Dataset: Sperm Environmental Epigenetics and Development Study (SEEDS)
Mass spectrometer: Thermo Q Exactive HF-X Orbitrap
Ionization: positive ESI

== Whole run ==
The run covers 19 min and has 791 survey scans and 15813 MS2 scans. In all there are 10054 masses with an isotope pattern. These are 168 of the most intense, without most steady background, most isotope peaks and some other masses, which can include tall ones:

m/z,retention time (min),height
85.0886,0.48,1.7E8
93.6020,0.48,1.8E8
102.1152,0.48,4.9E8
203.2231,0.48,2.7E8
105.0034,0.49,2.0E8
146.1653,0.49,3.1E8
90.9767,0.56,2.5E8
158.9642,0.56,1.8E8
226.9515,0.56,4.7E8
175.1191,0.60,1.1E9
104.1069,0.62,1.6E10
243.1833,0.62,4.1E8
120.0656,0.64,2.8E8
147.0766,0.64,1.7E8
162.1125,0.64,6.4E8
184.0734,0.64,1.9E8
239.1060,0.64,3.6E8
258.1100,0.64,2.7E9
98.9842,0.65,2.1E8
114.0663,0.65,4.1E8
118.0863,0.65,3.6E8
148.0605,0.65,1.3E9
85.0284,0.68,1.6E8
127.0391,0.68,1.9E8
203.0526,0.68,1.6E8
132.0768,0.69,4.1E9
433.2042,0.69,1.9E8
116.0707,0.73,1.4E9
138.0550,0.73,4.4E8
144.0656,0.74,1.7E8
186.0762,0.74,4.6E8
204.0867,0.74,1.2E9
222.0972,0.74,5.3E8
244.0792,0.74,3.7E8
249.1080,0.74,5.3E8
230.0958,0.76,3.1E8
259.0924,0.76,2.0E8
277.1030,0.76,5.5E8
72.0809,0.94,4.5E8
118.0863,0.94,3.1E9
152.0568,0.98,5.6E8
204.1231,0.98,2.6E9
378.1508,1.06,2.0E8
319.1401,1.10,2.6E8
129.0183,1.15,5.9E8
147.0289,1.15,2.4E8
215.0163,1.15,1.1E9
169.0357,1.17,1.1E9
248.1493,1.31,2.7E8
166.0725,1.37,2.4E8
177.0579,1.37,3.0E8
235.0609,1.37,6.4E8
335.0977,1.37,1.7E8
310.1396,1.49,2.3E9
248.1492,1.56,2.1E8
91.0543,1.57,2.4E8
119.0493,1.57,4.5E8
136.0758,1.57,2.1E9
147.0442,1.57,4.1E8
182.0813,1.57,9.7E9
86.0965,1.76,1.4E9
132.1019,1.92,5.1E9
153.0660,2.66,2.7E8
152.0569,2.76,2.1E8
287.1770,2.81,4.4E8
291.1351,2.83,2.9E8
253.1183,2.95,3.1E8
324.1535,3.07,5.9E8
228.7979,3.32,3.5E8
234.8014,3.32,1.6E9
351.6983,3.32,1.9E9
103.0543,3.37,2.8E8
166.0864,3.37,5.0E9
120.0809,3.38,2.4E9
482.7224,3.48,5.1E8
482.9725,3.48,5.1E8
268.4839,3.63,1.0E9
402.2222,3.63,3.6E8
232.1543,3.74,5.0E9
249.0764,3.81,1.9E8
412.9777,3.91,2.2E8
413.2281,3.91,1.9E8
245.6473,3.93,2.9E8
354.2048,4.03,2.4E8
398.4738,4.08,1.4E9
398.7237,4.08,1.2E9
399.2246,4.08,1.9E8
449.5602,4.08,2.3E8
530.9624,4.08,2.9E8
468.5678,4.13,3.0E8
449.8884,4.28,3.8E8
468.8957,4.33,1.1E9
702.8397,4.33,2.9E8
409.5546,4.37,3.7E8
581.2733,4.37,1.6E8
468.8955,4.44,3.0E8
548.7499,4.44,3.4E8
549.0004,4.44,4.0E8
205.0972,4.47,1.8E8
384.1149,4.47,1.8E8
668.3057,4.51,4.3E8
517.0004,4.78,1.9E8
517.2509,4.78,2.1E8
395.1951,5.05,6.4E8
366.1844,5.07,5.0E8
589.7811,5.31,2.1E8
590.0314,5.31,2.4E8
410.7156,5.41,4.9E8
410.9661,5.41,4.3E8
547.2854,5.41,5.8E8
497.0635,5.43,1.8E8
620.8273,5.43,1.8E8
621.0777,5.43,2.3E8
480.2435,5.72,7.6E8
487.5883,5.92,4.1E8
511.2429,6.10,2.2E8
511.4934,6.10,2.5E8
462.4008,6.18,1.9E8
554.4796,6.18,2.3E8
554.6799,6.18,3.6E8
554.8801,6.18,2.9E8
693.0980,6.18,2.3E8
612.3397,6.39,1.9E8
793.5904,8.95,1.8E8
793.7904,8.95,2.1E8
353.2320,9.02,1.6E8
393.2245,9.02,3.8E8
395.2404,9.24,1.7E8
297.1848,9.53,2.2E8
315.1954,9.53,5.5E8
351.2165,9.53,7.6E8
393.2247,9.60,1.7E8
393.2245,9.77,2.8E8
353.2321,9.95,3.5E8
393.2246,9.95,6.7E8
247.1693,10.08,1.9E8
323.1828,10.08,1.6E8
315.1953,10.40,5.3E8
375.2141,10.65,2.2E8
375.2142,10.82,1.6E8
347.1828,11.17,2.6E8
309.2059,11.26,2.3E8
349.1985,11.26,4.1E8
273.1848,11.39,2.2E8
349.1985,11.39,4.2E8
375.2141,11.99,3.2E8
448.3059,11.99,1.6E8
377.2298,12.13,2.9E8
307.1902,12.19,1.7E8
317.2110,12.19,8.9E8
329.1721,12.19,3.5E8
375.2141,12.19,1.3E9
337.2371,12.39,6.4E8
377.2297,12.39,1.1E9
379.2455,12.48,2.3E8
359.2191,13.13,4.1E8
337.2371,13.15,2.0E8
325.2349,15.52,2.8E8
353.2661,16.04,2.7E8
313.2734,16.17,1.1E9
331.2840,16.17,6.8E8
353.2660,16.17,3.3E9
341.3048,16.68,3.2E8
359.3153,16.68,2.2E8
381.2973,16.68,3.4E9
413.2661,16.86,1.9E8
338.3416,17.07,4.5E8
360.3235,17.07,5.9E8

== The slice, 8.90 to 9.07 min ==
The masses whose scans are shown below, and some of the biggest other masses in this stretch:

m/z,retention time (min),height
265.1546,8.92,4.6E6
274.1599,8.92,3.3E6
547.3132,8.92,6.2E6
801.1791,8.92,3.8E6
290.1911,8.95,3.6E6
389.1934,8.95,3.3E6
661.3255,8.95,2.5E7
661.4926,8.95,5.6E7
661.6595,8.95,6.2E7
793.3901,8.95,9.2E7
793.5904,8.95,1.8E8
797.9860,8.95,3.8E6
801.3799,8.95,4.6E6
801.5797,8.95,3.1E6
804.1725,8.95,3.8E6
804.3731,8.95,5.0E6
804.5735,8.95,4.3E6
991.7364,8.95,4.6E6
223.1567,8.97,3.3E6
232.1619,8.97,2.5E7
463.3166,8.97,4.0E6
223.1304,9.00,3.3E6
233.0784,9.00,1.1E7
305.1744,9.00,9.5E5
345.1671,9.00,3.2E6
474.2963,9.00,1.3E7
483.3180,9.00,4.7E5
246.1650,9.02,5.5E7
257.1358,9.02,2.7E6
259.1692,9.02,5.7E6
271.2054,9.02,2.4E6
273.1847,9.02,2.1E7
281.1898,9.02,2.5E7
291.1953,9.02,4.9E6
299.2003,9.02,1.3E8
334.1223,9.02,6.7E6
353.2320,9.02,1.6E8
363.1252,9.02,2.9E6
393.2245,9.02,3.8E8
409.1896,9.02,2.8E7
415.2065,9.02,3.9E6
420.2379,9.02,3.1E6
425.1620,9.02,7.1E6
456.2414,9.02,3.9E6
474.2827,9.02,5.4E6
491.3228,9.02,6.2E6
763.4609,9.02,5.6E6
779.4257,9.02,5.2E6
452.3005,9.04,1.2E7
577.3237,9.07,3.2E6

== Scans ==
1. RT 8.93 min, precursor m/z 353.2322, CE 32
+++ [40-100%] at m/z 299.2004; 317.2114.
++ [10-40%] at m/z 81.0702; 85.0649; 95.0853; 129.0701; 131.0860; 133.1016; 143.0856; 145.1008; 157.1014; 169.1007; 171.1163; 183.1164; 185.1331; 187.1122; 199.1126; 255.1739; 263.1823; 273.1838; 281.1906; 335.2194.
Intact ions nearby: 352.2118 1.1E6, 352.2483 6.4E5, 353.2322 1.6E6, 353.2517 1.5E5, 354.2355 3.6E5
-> Precursor loses 2 H2O to 317.2114, 3 H2O to 299.2004. Fragments with one fitting formula: 145.1008 C11H13+, 143.0856 C11H11+, 133.1016 C10H13+, 131.0860 C10H11+, 129.0701 C10H9+, 95.0853 C7H11+, 85.0649 C5H9O+, 81.0702 C6H9+. No formula scored well. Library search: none.

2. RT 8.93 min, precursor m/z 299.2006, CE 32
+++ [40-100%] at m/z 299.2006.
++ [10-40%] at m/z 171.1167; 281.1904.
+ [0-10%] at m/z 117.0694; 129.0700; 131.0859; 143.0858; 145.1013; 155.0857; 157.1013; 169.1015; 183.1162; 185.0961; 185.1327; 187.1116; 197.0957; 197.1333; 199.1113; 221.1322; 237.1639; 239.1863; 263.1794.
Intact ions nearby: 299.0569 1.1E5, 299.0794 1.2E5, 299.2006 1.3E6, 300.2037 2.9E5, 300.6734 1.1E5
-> The ion is C20H27O2+.
Assigned peaks: 299.2006: C20H27O2+ (precursor); 281.1904: C20H25O+ (loss of H2O); 263.1794: C20H23+ (loss of 2 H2O); 237.1639: C18H21+ (loss of C2H6O2); 221.1322: C17H17+; 199.1113: C14H15O+ (loss of C6H12O); 197.1333: C15H17+ (loss of C5H10O2); 197.0957: C14H13O+ (loss of C6H14O); 187.1116: C13H15O+ (loss of C7H12O); 185.1327: C14H17+ (loss of C6H10O2); 185.0961: C13H13O+ (loss of C7H14O); 183.1162: C14H15+ (loss of C6H12O2); 171.1167: C13H15+ (loss of C7H12O2); 169.1015: C13H13+ (loss of C7H14O2); 157.1013: C12H13+ (loss of C8H14O2); 155.0857: C12H11+ (loss of C8H16O2); 145.1013: C11H13+ (loss of C9H14O2); 143.0858: C11H11+ (loss of C9H16O2); 131.0859: C10H11+ (loss of C10H16O2); 129.0700: C10H9+ (loss of C10H18O2); 117.0694: C9H9+ (loss of C11H18O2)

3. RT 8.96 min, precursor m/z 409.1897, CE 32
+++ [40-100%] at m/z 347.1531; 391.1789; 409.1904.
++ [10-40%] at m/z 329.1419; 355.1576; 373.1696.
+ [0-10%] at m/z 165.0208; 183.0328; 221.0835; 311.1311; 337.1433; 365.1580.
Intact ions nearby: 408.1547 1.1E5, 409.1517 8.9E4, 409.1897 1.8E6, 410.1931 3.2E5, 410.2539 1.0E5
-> Reads as metal adduct ion.

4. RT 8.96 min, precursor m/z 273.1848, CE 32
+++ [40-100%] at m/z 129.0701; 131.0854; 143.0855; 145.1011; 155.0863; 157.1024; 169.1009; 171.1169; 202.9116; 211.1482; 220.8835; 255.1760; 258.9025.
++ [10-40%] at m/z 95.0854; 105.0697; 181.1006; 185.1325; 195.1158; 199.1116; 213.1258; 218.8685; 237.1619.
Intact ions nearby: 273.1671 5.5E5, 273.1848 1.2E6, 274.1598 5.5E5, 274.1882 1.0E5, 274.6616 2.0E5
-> The ion is C18H25O2+.
Assigned peaks: 211.1482: C16H19+ (loss of C2H6O2); 199.1116: C14H15O+ (loss of C4H10O); 185.1325: C14H17+ (loss of C4H8O2); 171.1169: C13H15+ (loss of C5H10O2); 169.1009: C13H13+ (loss of C5H12O2); 155.0863: C12H11+ (loss of C6H14O2); 145.1011: C11H13+ (loss of C7H12O2); 143.0855: C11H11+ (loss of C7H14O2); 131.0854: C10H11+ (loss of C8H14O2); 129.0701: C10H9+ (loss of C8H16O2); 105.0697: C8H9+ (loss of C10H16O2); 95.0854: C7H11+ (loss of C11H14O2)

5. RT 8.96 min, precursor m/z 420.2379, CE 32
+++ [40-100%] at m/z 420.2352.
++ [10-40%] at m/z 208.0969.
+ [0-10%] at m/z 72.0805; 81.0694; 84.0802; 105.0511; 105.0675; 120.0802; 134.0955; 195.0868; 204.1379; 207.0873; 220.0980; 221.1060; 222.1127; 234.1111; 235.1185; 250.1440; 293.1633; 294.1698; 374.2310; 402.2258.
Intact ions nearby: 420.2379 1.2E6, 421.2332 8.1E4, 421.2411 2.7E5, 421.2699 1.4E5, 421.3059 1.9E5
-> Fragments with one fitting formula: 81.0694 C6H9+, 72.0805 C4H10N+. No formula scored well. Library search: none.

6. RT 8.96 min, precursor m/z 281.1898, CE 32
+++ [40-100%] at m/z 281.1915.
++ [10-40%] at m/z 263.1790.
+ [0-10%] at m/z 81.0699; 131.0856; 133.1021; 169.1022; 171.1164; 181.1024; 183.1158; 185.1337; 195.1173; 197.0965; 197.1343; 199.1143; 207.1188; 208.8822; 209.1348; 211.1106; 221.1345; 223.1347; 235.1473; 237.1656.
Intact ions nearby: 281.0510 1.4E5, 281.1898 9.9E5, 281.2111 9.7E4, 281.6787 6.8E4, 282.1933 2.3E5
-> The ion is C20H25O+. Possibly formed in the source.
Assigned peaks: 281.1915: C20H25O+ (precursor); 263.1790: C20H23+ (loss of H2O); 197.0965: C14H13O+ (loss of C6H12); 195.1173: C15H15+ (loss of C5H10O); 185.1337: C14H17+ (loss of C6H8O); 171.1164: C13H15+ (loss of C7H10O); 169.1022: C13H13+ (loss of C7H12O); 133.1021: C10H13+ (loss of C10H12O); 131.0856: C10H11+ (loss of C10H14O); 81.0699: C6H9+

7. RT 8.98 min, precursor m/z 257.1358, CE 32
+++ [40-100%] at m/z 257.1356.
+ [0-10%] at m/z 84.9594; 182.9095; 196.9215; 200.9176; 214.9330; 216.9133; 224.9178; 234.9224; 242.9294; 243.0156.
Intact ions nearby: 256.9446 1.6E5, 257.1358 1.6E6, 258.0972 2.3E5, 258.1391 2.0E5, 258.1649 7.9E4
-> Reads as inorganic or metal-containing ion.

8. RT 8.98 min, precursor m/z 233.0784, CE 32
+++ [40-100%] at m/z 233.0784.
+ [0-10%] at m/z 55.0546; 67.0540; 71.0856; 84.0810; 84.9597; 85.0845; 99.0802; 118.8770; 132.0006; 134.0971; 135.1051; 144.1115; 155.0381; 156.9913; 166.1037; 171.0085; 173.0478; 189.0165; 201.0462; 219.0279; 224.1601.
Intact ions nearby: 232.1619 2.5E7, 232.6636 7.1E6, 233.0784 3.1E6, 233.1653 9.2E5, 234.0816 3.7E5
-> Fragments with one fitting formula: 99.0802 C6H11O+, 84.0810 C5H10N+, 71.0856 C5H11+, 67.0540 C5H7+, 55.0546 C4H7+. No formula scored well. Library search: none. The spectrum may be mixed.

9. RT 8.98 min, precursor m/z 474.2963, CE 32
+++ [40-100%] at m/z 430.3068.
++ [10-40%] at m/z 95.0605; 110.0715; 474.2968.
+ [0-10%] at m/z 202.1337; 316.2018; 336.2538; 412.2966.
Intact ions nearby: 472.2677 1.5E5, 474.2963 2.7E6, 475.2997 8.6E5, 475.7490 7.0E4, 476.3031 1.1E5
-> The ion is C26H40N3O5+.
Assigned peaks: 474.2968: C26H40N3O5+ (precursor); 430.3068: C25H40N3O3+ (loss of CO2); 336.2538: C20H34NO3+ (loss of C6H6N2O2); 316.2018: C18H26N3O2+ (loss of C8H14O3); 110.0715: C5H8N3+; 95.0605: C5H7N2+

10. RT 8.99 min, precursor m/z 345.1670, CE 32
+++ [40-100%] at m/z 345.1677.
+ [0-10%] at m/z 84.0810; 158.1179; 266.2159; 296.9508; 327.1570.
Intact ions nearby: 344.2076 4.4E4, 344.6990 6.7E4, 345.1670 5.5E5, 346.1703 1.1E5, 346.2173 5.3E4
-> The ion is C18H26NaO5+. A better scan would help confirm this.
Structure candidates for C18H26O5 [M+Na]+, most likely first: Zeranol, CC1CCCC(O)CCCCCc2cc(O)cc(O)c2C(=O)O1: 0.37; not listed: 0.63
Assigned peaks: 345.1677: C18H26NaO5+ (precursor); 327.1570: C18H24NaO4+ (loss of H2O)

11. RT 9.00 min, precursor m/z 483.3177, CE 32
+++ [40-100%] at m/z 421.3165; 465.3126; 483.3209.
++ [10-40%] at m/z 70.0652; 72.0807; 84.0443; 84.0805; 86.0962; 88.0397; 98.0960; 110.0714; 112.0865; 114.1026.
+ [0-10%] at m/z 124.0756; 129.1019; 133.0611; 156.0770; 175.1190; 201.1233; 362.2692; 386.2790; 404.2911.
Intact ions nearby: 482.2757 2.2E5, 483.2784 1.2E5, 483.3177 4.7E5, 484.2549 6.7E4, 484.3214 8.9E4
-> Fragments with one fitting formula: 156.0770 C6H10N3O2+, 129.1019 C6H13N2O+, 124.0756 C7H10NO+, 114.1026 C5H12N3+, 110.0714 C5H8N3+, 98.0960 C6H12N+, 88.0397 C3H6NO2+, 86.0962 C5H12N+, 84.0805 C5H10N+, 84.0443 C4H6NO+, 72.0807 C4H10N+, 70.0652 C4H8N+. No formula scored well. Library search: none.

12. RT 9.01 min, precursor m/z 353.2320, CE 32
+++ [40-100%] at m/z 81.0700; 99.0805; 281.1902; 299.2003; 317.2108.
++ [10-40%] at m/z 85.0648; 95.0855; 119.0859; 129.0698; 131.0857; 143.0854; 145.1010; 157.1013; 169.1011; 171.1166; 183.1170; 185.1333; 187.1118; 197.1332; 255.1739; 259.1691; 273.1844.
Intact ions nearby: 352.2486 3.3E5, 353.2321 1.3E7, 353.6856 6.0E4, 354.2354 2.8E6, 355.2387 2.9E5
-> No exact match. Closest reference: 11-deoxy Prostaglandin F2-beta, CCCCCC(O)C=CC1CCC(O)C1CC=CCCCC(=O)O ([M+H]+ 339.2530), shifted by +13.9793 (+O -H2). So [M+H]+ of C20H32O5. Treat the relationship as a lead only.
Assigned peaks: 317.2108: C20H29O3+ (loss of 2 H2O); 299.2003: C20H27O2+ (loss of 3 H2O); 281.1902: C20H25O+; 255.1739: C18H23O+; 187.1118: C13H15O+; 185.1333: C14H17+; 183.1170: C14H15+; 171.1166: C13H15+; 169.1011: C13H13+; 157.1013: C12H13+; 145.1010: C11H13+; 143.0854: C11H11+; 131.0857: C10H11+; 129.0698: C10H9+; 119.0859: C9H11+; 95.0855: C7H11+; 81.0700: C6H9+

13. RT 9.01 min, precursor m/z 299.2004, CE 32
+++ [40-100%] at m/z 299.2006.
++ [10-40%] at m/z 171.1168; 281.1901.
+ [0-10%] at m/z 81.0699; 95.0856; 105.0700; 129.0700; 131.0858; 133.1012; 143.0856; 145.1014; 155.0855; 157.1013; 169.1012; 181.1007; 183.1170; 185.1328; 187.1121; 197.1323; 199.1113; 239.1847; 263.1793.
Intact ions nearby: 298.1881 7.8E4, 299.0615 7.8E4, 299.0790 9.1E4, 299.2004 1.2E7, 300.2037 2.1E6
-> The ion is C20H27O2+.
Assigned peaks: 299.2006: C20H27O2+ (precursor); 281.1901: C20H25O+ (loss of H2O); 263.1793: C20H23+ (loss of 2 H2O); 199.1113: C14H15O+ (loss of C6H12O); 197.1323: C15H17+ (loss of C5H10O2); 187.1121: C13H15O+ (loss of C7H12O); 185.1328: C14H17+ (loss of C6H10O2); 183.1170: C14H15+ (loss of C6H12O2); 181.1007: C14H13+ (loss of C6H14O2); 171.1168: C13H15+ (loss of C7H12O2); 169.1012: C13H13+ (loss of C7H14O2); 157.1013: C12H13+ (loss of C8H14O2); 155.0855: C12H11+ (loss of C8H16O2); 145.1014: C11H13+ (loss of C9H14O2); 143.0856: C11H11+ (loss of C9H16O2); 133.1012: C10H13+ (loss of C10H14O2); 131.0858: C10H11+ (loss of C10H16O2); 129.0700: C10H9+ (loss of C10H18O2); 105.0700: C8H9+ (loss of C12H18O2); 95.0856: C7H11+; 81.0699: C6H9+

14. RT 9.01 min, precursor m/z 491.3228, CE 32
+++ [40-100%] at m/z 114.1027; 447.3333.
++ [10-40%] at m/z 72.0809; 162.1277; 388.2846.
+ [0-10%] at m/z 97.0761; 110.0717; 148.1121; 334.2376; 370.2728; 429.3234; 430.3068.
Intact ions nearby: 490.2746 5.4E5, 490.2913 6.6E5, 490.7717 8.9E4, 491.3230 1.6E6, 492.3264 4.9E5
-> Ion formula probably C26H43N4O5+.
Assigned peaks: 447.3333: C25H43N4O3+ (loss of CO2); 430.3068: C25H40N3O3+ (loss of CH3NO2); 429.3234: C25H41N4O2+ (loss of CH2O3); 388.2846: C24H38NO3+ (loss of C2H5N3O2); 334.2376: C20H32NO3+ (loss of C6H11N3O2); 162.1277: C11H16N+; 148.1121: C10H14N+; 114.1027: C5H12N3+; 97.0761: C5H9N2+; 72.0809: C4H10N+

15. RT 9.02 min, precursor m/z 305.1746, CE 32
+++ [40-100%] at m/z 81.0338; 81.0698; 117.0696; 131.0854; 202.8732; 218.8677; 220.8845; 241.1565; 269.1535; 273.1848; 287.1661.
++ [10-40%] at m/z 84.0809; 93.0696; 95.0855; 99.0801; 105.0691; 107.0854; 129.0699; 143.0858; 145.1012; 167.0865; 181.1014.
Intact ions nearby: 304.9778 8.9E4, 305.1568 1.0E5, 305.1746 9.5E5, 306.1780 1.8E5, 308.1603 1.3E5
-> Precursor loses 2 H2O to 269.1535. Fragments with one fitting formula: 145.1012 C11H13+, 143.0858 C11H11+, 131.0854 C10H11+, 129.0699 C10H9+, 117.0696 C9H9+, 107.0854 C8H11+, 99.0801 C6H11O+, 95.0855 C7H11+, 93.0696 C7H9+, 84.0809 C5H10N+, 81.0698 C6H9+, 81.0338 C5H5O+. No formula scored well. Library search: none.

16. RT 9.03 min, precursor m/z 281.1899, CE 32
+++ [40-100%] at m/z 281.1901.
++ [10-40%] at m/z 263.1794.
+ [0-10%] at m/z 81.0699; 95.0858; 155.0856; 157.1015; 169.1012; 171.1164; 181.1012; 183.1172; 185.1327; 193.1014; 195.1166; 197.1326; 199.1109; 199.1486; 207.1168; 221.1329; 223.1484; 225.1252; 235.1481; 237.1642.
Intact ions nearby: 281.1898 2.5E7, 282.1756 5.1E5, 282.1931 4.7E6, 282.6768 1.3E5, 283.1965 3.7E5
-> The ion is C20H25O+.
Assigned peaks: 281.1901: C20H25O+ (precursor); 263.1794: C20H23+ (loss of H2O); 237.1642: C18H21+ (loss of C2H4O); 235.1481: C18H19+ (loss of C2H6O); 223.1484: C17H19+ (loss of C3H6O); 221.1329: C17H17+ (loss of C3H8O); 207.1168: C16H15+ (loss of C4H10O); 199.1486: C15H19+ (loss of C5H6O); 197.1326: C15H17+ (loss of C5H8O); 195.1166: C15H15+ (loss of C5H10O); 193.1014: C15H13+ (loss of C5H12O); 185.1327: C14H17+ (loss of C6H8O); 183.1172: C14H15+ (loss of C6H10O); 181.1012: C14H13+ (loss of C6H12O); 171.1164: C13H15+ (loss of C7H10O); 169.1012: C13H13+ (loss of C7H12O); 157.1015: C12H13+ (loss of C8H12O); 155.0856: C12H11+ (loss of C8H14O); 95.0858: C7H11+ (loss of C13H14O); 81.0699: C6H9+

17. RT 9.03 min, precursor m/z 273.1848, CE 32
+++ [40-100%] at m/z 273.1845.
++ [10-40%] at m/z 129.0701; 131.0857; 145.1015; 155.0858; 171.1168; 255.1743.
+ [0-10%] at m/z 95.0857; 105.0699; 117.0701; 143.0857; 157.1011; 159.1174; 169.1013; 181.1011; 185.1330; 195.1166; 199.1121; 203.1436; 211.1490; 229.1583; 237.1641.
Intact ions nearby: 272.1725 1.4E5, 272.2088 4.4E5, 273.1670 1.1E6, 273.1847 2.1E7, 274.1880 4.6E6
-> The ion is C18H25O2+.
Assigned peaks: 273.1845: C18H25O2+ (precursor); 255.1743: C18H23O+ (loss of H2O); 237.1641: C18H21+ (loss of 2 H2O); 229.1583: C16H21O+ (loss of C2H4O); 211.1490: C16H19+ (loss of C2H6O2); 203.1436: C14H19O+ (loss of C4H6O); 199.1121: C14H15O+ (loss of C4H10O); 195.1166: C15H15+; 185.1330: C14H17+ (loss of C4H8O2); 171.1168: C13H15+ (loss of C5H10O2); 169.1013: C13H13+ (loss of C5H12O2); 159.1174: C12H15+ (loss of C6H10O2); 157.1011: C12H13+ (loss of C6H12O2); 155.0858: C12H11+ (loss of C6H14O2); 145.1015: C11H13+ (loss of C7H12O2); 143.0857: C11H11+ (loss of C7H14O2); 131.0857: C10H11+ (loss of C8H14O2); 129.0701: C10H9+ (loss of C8H16O2); 117.0701: C9H9+ (loss of C9H16O2); 105.0699: C8H9+ (loss of C10H16O2); 95.0857: C7H11+ (loss of C11H14O2)

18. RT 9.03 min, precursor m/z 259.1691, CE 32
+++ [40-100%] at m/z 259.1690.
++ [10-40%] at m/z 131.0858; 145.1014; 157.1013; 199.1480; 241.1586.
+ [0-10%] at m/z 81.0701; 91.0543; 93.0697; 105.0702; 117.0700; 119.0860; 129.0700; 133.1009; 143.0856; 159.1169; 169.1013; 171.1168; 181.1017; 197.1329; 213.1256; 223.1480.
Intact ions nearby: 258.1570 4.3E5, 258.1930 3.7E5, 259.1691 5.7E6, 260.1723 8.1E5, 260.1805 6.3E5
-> Appears at about the same time as scan 12, which has this ion among its fragments, so it may be a piece broken off in the ion source. From this scan alone: The ion is C17H23O2+.
Assigned peaks: 259.1690: C17H23O2+ (precursor); 241.1586: C17H21O+ (loss of H2O); 223.1480: C17H19+ (loss of 2 H2O); 199.1480: C15H19+ (loss of C2H4O2); 197.1329: C15H17+ (loss of C2H6O2); 181.1017: C14H13+; 171.1168: C13H15+ (loss of C4H8O2); 169.1013: C13H13+ (loss of C4H10O2); 159.1169: C12H15+ (loss of C5H8O2); 157.1013: C12H13+ (loss of C5H10O2); 145.1014: C11H13+ (loss of C6H10O2); 143.0856: C11H11+ (loss of C6H12O2); 133.1009: C10H13+ (loss of C7H10O2); 131.0858: C10H11+ (loss of C7H12O2); 129.0700: C10H9+ (loss of C7H14O2); 119.0860: C9H11+ (loss of C8H12O2); 117.0700: C9H9+ (loss of C8H14O2); 105.0702: C8H9+ (loss of C9H14O2); 93.0697: C7H9+ (loss of C10H14O2); 91.0543: C7H7+ (loss of C10H16O2); 81.0701: C6H9+ (loss of C11H14O2)

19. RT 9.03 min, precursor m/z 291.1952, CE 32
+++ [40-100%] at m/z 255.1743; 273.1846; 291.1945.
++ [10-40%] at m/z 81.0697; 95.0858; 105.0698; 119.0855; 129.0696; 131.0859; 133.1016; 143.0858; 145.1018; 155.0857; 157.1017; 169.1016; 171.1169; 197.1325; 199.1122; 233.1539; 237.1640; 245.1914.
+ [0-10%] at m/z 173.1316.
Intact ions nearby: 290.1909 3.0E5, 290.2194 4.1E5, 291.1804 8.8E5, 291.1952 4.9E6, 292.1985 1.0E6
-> The ion is C18H27O3+.
Structure candidates for C18H26O3 [M+H]+, most likely first: Ecklonialactone A, CCC1OC(=O)CCCCC=CCC=CC2C1CC1OC12: 0.14; not listed: 0.86
Assigned peaks: 291.1945: C18H27O3+ (precursor); 273.1846: C18H25O2+ (loss of H2O); 255.1743: C18H23O+ (loss of 2 H2O); 237.1640: C18H21+ (loss of 3 H2O); 233.1539: C15H21O2+ (loss of C3H6O); 197.1325: C15H17+; 171.1169: C13H15+ (loss of C5H12O3); 157.1017: C12H13+ (loss of C6H14O3); 155.0857: C12H11+; 145.1018: C11H13+ (loss of C7H14O3); 143.0858: C11H11+ (loss of C7H16O3); 133.1016: C10H13+ (loss of C8H14O3); 131.0859: C10H11+ (loss of C8H16O3); 129.0696: C10H9+ (loss of C8H18O3); 119.0855: C9H11+ (loss of C9H16O3); 105.0698: C8H9+ (loss of C10H18O3); 95.0858: C7H11+ (loss of C11H16O3); 81.0697: C6H9+

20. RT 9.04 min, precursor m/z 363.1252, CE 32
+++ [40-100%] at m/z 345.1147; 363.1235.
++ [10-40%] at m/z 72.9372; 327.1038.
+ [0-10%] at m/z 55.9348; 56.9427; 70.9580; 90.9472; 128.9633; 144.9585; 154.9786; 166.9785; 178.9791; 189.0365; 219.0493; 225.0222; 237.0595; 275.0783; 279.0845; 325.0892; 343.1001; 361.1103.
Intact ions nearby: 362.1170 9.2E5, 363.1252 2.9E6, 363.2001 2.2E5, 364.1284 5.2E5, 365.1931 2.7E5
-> Reads as iron adduct ion (FeC15H30NO3Cl+).

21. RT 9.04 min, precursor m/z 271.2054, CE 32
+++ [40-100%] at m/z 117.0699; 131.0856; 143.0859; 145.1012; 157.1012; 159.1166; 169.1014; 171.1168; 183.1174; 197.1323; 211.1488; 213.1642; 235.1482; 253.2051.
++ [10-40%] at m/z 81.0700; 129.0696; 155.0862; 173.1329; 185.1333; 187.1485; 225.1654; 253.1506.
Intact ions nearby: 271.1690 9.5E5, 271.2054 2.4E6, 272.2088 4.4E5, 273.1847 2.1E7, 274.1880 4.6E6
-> The ion is C19H27O+.
Assigned peaks: 213.1642: C16H21+ (loss of C3H6O); 211.1488: C16H19+ (loss of C3H8O); 197.1323: C15H17+ (loss of C4H10O); 187.1485: C14H19+ (loss of C5H8O); 185.1333: C14H17+ (loss of C5H10O); 183.1174: C14H15+ (loss of C5H12O); 173.1329: C13H17+ (loss of C6H10O); 171.1168: C13H15+ (loss of C6H12O); 169.1014: C13H13+ (loss of C6H14O); 159.1166: C12H15+ (loss of C7H12O); 157.1012: C12H13+ (loss of C7H14O); 155.0862: C12H11+ (loss of C7H16O); 145.1012: C11H13+ (loss of C8H14O); 143.0859: C11H11+ (loss of C8H16O); 131.0856: C10H11+ (loss of C9H16O); 129.0696: C10H9+ (loss of C9H18O); 117.0699: C9H9+ (loss of C10H18O); 81.0700: C6H9+ (loss of C13H18O)

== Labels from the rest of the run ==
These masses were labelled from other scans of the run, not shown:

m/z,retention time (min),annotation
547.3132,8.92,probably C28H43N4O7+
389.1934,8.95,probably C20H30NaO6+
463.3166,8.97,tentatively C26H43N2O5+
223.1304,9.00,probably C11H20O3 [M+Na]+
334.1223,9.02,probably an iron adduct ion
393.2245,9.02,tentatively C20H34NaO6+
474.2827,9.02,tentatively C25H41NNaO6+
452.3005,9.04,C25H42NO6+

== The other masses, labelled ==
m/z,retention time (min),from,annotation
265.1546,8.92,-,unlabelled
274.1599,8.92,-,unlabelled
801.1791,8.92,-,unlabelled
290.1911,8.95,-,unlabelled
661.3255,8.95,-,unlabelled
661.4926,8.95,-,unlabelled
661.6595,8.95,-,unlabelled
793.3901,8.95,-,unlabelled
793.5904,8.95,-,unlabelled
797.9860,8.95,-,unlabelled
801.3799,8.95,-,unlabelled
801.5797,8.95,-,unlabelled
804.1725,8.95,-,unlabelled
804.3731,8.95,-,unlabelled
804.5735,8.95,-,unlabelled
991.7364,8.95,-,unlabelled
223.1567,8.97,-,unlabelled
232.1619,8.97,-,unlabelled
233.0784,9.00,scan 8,unlabelled
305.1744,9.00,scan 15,unlabelled
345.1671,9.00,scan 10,probably C18H26NaO5+
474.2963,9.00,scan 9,C26H40N3O5+
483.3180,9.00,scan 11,unlabelled
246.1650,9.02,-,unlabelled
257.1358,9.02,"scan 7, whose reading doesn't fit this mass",unlabelled
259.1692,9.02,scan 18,C17H23O2+
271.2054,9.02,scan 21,C19H27O+
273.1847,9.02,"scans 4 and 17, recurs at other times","C18H25O2+ (perhaps background, or a peak's tail)"
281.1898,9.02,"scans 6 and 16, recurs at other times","probably C20H25O+ (perhaps background, or a peak's tail)"
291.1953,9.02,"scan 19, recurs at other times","C18H27O3+ (perhaps background, or a peak's tail)"
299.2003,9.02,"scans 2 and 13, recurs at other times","C20H27O2+ (perhaps background, or a peak's tail)"
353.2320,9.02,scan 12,probably C20H32O5 [M+H]+
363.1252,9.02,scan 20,probably an iron adduct ion
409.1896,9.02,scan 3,probably a metal adduct ion
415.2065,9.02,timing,probably [M+2Na-H]+ of the molecule that gives 393.2245 (tentatively C20H34O6)
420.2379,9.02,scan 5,unlabelled
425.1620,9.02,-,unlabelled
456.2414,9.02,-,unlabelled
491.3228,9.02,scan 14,tentatively C26H43N4O5+
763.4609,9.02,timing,probably [2M+Na]+ of the molecule that gives 393.2245 (tentatively C20H34O6)
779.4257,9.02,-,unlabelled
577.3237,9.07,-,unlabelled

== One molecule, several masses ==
- At 9.02 min, 3 masses probably come from one molecule, C20H34O6: 393.2245 [M+Na]+, 415.2065 [M+2Na-H]+ and 763.4609 [2M+Na]+.